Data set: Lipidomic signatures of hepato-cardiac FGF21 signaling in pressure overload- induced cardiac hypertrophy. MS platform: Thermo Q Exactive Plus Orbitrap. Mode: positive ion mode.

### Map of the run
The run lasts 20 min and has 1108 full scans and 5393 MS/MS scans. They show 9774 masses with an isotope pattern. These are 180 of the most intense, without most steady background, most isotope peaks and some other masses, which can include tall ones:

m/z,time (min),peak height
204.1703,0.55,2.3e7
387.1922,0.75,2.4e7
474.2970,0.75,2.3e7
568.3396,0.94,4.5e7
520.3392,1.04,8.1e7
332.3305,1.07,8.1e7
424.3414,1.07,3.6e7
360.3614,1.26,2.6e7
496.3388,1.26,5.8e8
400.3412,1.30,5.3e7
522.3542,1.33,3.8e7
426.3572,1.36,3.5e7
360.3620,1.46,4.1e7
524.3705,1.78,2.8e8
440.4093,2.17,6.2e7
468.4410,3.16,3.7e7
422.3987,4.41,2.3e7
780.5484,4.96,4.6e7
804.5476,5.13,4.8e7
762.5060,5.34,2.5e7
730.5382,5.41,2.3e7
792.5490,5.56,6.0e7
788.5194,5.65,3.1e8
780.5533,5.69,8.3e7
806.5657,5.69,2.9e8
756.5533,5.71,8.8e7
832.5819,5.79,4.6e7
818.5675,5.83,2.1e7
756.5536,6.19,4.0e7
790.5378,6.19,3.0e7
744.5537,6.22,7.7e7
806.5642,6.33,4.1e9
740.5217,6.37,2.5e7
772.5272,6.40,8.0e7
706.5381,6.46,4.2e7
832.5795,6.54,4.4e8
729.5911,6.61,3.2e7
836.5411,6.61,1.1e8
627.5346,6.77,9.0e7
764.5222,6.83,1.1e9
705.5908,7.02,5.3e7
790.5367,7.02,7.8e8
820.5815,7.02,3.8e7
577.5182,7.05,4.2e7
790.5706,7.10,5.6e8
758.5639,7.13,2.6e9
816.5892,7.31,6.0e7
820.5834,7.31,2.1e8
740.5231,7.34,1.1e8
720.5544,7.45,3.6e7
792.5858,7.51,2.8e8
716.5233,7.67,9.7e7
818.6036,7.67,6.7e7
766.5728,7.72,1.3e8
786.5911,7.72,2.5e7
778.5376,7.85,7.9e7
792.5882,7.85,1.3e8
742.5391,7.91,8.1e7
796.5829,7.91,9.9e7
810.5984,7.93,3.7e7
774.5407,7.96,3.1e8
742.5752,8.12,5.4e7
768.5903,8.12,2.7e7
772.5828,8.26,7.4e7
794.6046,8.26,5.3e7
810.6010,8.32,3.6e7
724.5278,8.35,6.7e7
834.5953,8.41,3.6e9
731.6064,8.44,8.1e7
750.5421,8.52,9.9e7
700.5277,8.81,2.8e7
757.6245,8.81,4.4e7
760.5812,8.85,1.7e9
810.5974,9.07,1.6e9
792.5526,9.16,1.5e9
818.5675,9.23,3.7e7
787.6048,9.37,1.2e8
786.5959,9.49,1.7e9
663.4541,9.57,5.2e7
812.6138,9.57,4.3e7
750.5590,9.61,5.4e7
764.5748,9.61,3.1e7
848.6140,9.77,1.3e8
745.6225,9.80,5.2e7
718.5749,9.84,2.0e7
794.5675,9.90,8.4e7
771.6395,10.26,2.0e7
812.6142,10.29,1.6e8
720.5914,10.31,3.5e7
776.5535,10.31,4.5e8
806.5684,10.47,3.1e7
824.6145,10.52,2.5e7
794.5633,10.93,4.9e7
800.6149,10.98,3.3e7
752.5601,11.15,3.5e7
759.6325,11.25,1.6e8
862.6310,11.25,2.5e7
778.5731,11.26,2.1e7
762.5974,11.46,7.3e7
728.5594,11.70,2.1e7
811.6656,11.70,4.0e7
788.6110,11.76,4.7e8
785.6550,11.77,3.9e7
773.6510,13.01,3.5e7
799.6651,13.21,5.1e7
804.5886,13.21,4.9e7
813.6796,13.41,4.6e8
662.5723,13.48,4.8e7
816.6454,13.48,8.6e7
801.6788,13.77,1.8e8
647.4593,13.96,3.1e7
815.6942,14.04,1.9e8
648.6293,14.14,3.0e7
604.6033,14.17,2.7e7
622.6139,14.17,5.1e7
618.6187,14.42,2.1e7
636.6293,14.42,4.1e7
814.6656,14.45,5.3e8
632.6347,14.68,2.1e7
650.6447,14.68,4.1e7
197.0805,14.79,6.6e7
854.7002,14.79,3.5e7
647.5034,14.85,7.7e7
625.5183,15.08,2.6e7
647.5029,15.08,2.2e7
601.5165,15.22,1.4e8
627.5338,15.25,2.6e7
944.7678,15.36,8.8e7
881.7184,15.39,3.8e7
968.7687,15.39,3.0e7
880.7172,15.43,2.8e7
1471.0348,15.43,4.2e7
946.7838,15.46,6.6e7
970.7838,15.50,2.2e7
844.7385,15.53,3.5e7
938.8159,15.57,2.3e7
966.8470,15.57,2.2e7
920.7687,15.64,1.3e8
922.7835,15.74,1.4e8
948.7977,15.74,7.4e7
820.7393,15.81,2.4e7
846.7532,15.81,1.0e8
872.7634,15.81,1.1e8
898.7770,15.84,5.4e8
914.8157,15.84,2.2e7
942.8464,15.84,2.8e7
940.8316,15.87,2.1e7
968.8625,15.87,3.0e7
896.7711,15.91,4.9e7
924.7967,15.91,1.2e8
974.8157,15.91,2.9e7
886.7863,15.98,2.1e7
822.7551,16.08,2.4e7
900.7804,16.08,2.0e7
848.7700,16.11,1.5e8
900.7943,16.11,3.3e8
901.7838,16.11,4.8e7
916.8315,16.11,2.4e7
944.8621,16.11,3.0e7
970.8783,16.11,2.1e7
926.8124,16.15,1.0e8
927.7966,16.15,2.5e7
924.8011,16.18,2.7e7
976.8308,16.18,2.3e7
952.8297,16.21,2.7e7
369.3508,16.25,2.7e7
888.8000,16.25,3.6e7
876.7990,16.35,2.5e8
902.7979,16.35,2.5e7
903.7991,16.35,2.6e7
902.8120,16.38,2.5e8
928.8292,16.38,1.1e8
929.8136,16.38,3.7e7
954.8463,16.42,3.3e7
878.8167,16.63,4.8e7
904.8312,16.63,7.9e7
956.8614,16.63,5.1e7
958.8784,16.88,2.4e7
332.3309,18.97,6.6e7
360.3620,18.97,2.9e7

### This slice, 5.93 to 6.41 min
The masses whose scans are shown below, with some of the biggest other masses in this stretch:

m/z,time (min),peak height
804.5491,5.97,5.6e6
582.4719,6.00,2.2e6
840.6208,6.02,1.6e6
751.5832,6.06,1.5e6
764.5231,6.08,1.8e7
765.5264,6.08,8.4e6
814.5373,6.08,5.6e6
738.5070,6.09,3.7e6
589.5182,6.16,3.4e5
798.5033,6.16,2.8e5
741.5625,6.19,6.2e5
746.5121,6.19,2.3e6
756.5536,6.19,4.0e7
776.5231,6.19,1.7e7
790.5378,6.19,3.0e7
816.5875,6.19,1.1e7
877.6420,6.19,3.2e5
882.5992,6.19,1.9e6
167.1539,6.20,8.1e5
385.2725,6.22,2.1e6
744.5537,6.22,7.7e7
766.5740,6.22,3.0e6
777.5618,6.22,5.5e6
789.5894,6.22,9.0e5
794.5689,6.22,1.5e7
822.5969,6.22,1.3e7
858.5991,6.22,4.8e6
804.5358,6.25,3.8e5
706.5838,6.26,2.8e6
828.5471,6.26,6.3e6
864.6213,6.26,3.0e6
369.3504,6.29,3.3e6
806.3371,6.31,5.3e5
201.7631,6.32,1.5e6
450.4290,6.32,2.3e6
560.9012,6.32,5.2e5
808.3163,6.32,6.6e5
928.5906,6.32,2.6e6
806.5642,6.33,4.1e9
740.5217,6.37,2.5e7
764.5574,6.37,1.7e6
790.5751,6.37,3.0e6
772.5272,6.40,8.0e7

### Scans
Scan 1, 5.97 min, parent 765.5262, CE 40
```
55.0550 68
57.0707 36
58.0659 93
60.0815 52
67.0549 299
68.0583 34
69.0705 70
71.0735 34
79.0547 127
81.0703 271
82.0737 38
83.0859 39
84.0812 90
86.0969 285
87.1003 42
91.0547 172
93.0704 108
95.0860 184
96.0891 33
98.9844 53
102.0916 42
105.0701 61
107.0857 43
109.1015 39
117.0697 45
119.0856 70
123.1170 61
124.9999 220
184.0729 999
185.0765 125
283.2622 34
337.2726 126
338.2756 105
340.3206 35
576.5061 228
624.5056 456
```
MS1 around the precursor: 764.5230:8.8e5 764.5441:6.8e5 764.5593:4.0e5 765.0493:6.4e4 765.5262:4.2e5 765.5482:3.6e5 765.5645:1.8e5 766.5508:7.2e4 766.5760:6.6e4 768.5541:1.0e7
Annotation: Ion formula C43H75NO8P+; adduct and structure open. Confidence 0.97. Likely class: Glycerophospholipids. The selected precursor is its M+1 isotope peak. The spectrum may be mixed.

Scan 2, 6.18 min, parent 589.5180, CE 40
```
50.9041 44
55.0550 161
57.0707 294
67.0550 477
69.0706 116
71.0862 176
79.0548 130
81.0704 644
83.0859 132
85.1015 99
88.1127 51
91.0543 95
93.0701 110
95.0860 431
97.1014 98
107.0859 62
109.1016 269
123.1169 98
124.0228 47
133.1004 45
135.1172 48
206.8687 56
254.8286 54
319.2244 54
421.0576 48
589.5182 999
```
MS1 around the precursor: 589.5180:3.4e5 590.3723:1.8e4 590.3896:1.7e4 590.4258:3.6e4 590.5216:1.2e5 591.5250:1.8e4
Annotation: Likely formula C38H70O5 ([M+H-H2O]+, ion C38H69O4+). Confidence 0.84. Likely class: Glycerolipids.
Peaks: 589.5182 precursor; 135.1172 C10H15+; 123.1169 C9H15+; 109.1016 C8H13+; 107.0859 C8H11+; 97.1014 C7H13+; 95.0860 C7H11+; 93.0701 C7H9+; 91.0543 C7H7+; 85.1015 C6H13+; 83.0859 C6H11+; 81.0704 C6H9+; 79.0548 C6H7+; 71.0862 C5H11+; 69.0706 C5H9+; 67.0550 C5H7+; 57.0707 C4H9+; 55.0550 C4H7+

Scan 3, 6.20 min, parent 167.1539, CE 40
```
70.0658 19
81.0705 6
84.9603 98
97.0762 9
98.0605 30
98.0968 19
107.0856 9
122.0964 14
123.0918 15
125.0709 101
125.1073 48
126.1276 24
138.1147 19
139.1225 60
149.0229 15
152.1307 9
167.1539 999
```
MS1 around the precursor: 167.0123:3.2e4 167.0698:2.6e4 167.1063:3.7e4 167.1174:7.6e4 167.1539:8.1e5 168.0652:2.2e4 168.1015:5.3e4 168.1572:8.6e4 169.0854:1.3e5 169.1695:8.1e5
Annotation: Ion formula C10H19N2+; adduct and structure open.

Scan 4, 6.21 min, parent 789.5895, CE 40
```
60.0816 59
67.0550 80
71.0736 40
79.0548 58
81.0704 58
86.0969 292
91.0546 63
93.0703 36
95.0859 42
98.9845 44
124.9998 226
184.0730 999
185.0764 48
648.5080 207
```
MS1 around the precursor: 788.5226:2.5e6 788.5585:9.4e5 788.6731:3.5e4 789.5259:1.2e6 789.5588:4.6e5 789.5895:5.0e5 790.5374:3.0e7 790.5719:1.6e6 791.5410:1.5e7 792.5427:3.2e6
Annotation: Tentatively the lipid SM 41:7;O2 (C46H81N2O6P, [M+H]+). Confidence 0.56. The spectrum may be mixed.
Peaks: 124.9998 C2H6O4P+; 98.9845 H4O4P+; 95.0859 C7H11+; 91.0546 C7H7+; 86.0969 C5H12N+; 81.0704 C6H9+; 79.0548 C6H7+; 67.0550 C5H7+; 60.0816 C3H10N+

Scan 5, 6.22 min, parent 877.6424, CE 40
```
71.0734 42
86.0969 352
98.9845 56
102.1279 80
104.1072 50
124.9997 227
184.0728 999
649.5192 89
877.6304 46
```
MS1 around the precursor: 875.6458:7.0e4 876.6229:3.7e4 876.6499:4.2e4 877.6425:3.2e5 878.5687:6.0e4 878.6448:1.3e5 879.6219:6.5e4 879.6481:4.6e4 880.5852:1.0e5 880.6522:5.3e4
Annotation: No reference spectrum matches. No confident formula. Small ions: 104.1072 C5H14NO+, 102.1279 C6H16N+, 86.0969 C5H12N+.

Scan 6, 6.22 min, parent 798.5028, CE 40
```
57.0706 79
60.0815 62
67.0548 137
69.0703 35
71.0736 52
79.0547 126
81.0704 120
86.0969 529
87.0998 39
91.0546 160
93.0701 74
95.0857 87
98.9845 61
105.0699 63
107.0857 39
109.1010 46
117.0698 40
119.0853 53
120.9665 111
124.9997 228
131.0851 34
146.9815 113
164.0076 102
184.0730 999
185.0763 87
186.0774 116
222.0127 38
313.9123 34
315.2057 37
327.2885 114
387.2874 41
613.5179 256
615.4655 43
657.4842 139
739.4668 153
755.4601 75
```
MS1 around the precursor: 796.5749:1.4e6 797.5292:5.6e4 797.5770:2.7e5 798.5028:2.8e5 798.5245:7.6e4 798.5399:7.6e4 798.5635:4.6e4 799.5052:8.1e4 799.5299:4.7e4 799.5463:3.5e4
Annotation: Best ion formula, uncertain: C44H74NNaO8P+. Confidence 0.88. Likely class: Glycerophospholipids. Another ion of the same compound would help confirm this.
Peaks: 755.4601 C42H69NaO8P+ (loss of C2H5N); 739.4668 C42H69NaO7P+ (loss of C2H5NO); 387.2874 C23H40NaO3+; 327.2885 C20H39O3+; 164.0076 C6H5NaO4+•; 146.9815 C2H5NaO4P+; 119.0853 C9H11+; 109.1010 C8H13+; 105.0699 C8H9+; 95.0857 C7H11+; 93.0701 C7H9+; 91.0546 C7H7+; 86.0969 C5H12N+; 81.0704 C6H9+; 79.0547 C6H7+; 67.0548 C5H7+; 60.0815 C3H10N+; 57.0706 C4H9+

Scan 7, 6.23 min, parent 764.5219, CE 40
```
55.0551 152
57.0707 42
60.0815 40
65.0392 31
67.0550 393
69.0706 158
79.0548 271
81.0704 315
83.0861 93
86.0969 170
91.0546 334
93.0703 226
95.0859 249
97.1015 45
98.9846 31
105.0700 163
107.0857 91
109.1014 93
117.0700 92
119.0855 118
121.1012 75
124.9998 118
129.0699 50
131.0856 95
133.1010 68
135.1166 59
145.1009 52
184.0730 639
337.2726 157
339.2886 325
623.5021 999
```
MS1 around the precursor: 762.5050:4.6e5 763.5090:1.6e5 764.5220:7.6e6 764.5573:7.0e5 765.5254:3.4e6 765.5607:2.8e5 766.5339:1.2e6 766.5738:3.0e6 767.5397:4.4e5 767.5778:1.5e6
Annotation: Best ion formula, uncertain: C43H75NO8P+. Confidence 0.76.
Peaks: 339.2886 C21H39O3+; 337.2726 C21H37O3+; 145.1009 C11H13+; 135.1166 C10H15+; 133.1010 C10H13+; 131.0856 C10H11+; 129.0699 C10H9+; 124.9998 C2H6O4P+; 121.1012 C9H13+; 119.0855 C9H11+; 117.0700 C9H9+; 109.1014 C8H13+; 107.0857 C8H11+; 105.0700 C8H9+; 97.1015 C7H13+; 95.0859 C7H11+; 93.0703 C7H9+; 91.0546 C7H7+; 86.0969 C5H12N+; 83.0861 C6H11+; 81.0704 C6H9+; 79.0548 C6H7+; 69.0706 C5H9+; 67.0550 C5H7+; 60.0815 C3H10N+; 57.0707 C4H9+; 55.0551 C4H7+

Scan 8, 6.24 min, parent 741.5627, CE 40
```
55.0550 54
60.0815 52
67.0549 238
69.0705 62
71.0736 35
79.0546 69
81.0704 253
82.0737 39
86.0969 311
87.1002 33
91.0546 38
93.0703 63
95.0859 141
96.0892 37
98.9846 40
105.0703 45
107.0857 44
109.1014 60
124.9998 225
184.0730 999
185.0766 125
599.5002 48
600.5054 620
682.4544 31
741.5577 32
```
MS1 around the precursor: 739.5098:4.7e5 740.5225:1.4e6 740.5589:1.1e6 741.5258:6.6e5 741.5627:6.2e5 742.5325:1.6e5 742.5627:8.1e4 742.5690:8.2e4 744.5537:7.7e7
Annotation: Likely the lipid PC O-34:4 (C42H78NO7P, [M+H]+). The selected precursor is its M+1 isotope peak. Confidence 0.72. The spectrum may be mixed.

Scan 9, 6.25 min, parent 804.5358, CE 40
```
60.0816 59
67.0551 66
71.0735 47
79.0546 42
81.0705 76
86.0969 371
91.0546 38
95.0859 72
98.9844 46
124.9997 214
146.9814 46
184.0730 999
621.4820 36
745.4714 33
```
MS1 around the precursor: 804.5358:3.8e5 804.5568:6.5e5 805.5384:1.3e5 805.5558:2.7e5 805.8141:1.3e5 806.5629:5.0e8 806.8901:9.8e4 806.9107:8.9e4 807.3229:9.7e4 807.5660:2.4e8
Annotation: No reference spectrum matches. No confident formula. Small ions: 95.0859 C7H11+, 86.0969 C5H12N+, 81.0705 C6H9+, 67.0551 C5H7+, 60.0816 C3H10N+. The spectrum may be mixed.

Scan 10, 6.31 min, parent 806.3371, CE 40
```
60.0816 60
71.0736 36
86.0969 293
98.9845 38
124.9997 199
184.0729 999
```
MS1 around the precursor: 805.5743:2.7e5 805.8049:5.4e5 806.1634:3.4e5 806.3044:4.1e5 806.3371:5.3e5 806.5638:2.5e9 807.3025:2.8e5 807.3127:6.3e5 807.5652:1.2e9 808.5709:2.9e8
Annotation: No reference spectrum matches. No confident formula. Small ions: 86.0969 C5H12N+, 60.0816 C3H10N+. The spectrum may be mixed.

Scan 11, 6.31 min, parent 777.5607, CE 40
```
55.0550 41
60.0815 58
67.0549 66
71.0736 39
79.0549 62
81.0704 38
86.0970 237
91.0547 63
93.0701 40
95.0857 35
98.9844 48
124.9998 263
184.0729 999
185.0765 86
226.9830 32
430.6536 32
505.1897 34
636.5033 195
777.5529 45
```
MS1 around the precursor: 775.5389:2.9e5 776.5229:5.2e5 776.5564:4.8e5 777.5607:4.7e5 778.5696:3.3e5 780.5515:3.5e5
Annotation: Best ion formula, uncertain: C45H79NO7P+.

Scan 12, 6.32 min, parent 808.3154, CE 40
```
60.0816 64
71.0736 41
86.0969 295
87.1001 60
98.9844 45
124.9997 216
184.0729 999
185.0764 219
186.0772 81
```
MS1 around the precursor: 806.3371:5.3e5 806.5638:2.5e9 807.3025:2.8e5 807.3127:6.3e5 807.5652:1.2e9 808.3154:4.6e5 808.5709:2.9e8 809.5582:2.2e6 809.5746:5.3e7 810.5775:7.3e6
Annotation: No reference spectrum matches. No confident formula. Small ions: 86.0969 C5H12N+, 60.0816 C3H10N+. The spectrum may be mixed.

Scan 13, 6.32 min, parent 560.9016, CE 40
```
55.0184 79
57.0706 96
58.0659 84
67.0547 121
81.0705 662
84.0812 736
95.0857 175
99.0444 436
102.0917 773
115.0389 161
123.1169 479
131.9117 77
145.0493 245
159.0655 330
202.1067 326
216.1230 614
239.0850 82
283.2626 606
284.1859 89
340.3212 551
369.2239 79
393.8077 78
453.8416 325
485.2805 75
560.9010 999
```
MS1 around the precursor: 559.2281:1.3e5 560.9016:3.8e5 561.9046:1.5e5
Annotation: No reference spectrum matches. No confident formula. Small ions: 123.1169 C9H15+, 115.0389 C5H7O3+, 95.0857 C7H11+, 84.0812 C5H10N+, 81.0705 C6H9+, 67.0547 C5H7+, 58.0659 C3H8N+, 57.0706 C4H9+, 55.0184 C3H3O+. Commonly read as 84.0812 (lysine or pipecolate immonium), though other structures fit.

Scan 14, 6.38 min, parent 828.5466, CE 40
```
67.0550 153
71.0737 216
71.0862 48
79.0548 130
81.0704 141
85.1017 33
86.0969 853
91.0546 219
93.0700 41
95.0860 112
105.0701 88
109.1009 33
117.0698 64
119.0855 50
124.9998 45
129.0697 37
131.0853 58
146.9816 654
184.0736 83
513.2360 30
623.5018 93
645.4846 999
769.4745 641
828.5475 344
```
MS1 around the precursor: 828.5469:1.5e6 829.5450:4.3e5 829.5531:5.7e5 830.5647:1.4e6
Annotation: Likely formula C46H80NO8P ([M+Na]+, ion C46H80NNaO8P+). Confidence 0.82.
Peaks: 828.5475 precursor; 146.9816 C2H5NaO4P+; 131.0853 C10H11+; 119.0855 C9H11+; 117.0698 C9H9+; 105.0701 C8H9+; 95.0860 C7H11+; 93.0700 C7H9+; 91.0546 C7H7+; 86.0969 C5H12N+; 81.0704 C6H9+; 79.0548 C6H7+; 71.0862 C5H11+; 67.0550 C5H7+

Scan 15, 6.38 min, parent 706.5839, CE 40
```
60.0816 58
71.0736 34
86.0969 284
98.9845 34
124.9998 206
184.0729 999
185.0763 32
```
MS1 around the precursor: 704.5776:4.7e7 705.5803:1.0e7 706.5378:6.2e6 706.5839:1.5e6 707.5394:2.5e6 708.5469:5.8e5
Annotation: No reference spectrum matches. Formula candidates: C38H81N3O6P+ 0.25. Small ions: 86.0969 C5H12N+, 60.0816 C3H10N+. The spectrum may be mixed.

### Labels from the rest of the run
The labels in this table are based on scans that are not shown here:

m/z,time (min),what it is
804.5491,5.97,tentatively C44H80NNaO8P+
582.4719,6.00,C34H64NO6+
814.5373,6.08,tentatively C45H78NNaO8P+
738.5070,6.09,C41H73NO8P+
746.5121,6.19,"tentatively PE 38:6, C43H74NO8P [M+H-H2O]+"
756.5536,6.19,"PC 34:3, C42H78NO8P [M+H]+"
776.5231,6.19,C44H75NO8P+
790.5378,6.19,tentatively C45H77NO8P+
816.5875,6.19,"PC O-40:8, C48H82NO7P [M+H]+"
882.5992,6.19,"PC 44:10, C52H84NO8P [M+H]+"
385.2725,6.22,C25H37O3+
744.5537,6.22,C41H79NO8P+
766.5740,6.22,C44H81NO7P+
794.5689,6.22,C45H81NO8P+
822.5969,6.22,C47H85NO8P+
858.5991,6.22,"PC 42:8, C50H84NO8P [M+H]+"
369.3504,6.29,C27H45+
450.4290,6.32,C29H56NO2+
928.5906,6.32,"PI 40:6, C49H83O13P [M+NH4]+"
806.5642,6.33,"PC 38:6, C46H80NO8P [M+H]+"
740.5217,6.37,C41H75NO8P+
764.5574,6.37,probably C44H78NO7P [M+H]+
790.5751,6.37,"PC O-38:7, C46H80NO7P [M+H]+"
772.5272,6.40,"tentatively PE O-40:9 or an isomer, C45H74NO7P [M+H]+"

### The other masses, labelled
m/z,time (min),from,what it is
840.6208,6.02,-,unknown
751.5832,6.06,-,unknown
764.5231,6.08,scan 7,tentatively C43H75NO8P+
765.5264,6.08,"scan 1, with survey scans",probably an isotope peak of 764.5231
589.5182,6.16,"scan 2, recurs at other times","probably C38H70O5 [M+H-H2O]+ (perhaps background, or a peak's tail)"
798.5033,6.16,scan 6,tentatively C44H74NNaO8P+
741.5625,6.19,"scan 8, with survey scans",probably an isotope peak of 740.5591
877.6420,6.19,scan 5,unknown
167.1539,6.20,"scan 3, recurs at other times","probably C10H19N2+ (perhaps background, or a peak's tail)"
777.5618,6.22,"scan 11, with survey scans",probably an isotope peak of 776.5582
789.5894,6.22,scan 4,"tentatively SM 41:7;O2, C46H81N2O6P [M+H]+ (the spectrum may be mixed)"
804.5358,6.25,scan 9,unknown
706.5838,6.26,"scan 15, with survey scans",probably an isotope peak of 703.5750
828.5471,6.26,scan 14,probably C46H80NO8P [M+Na]+
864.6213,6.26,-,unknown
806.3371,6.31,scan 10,unknown
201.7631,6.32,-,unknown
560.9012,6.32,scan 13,unknown
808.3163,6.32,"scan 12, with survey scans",probably an isotope peak of 807.3143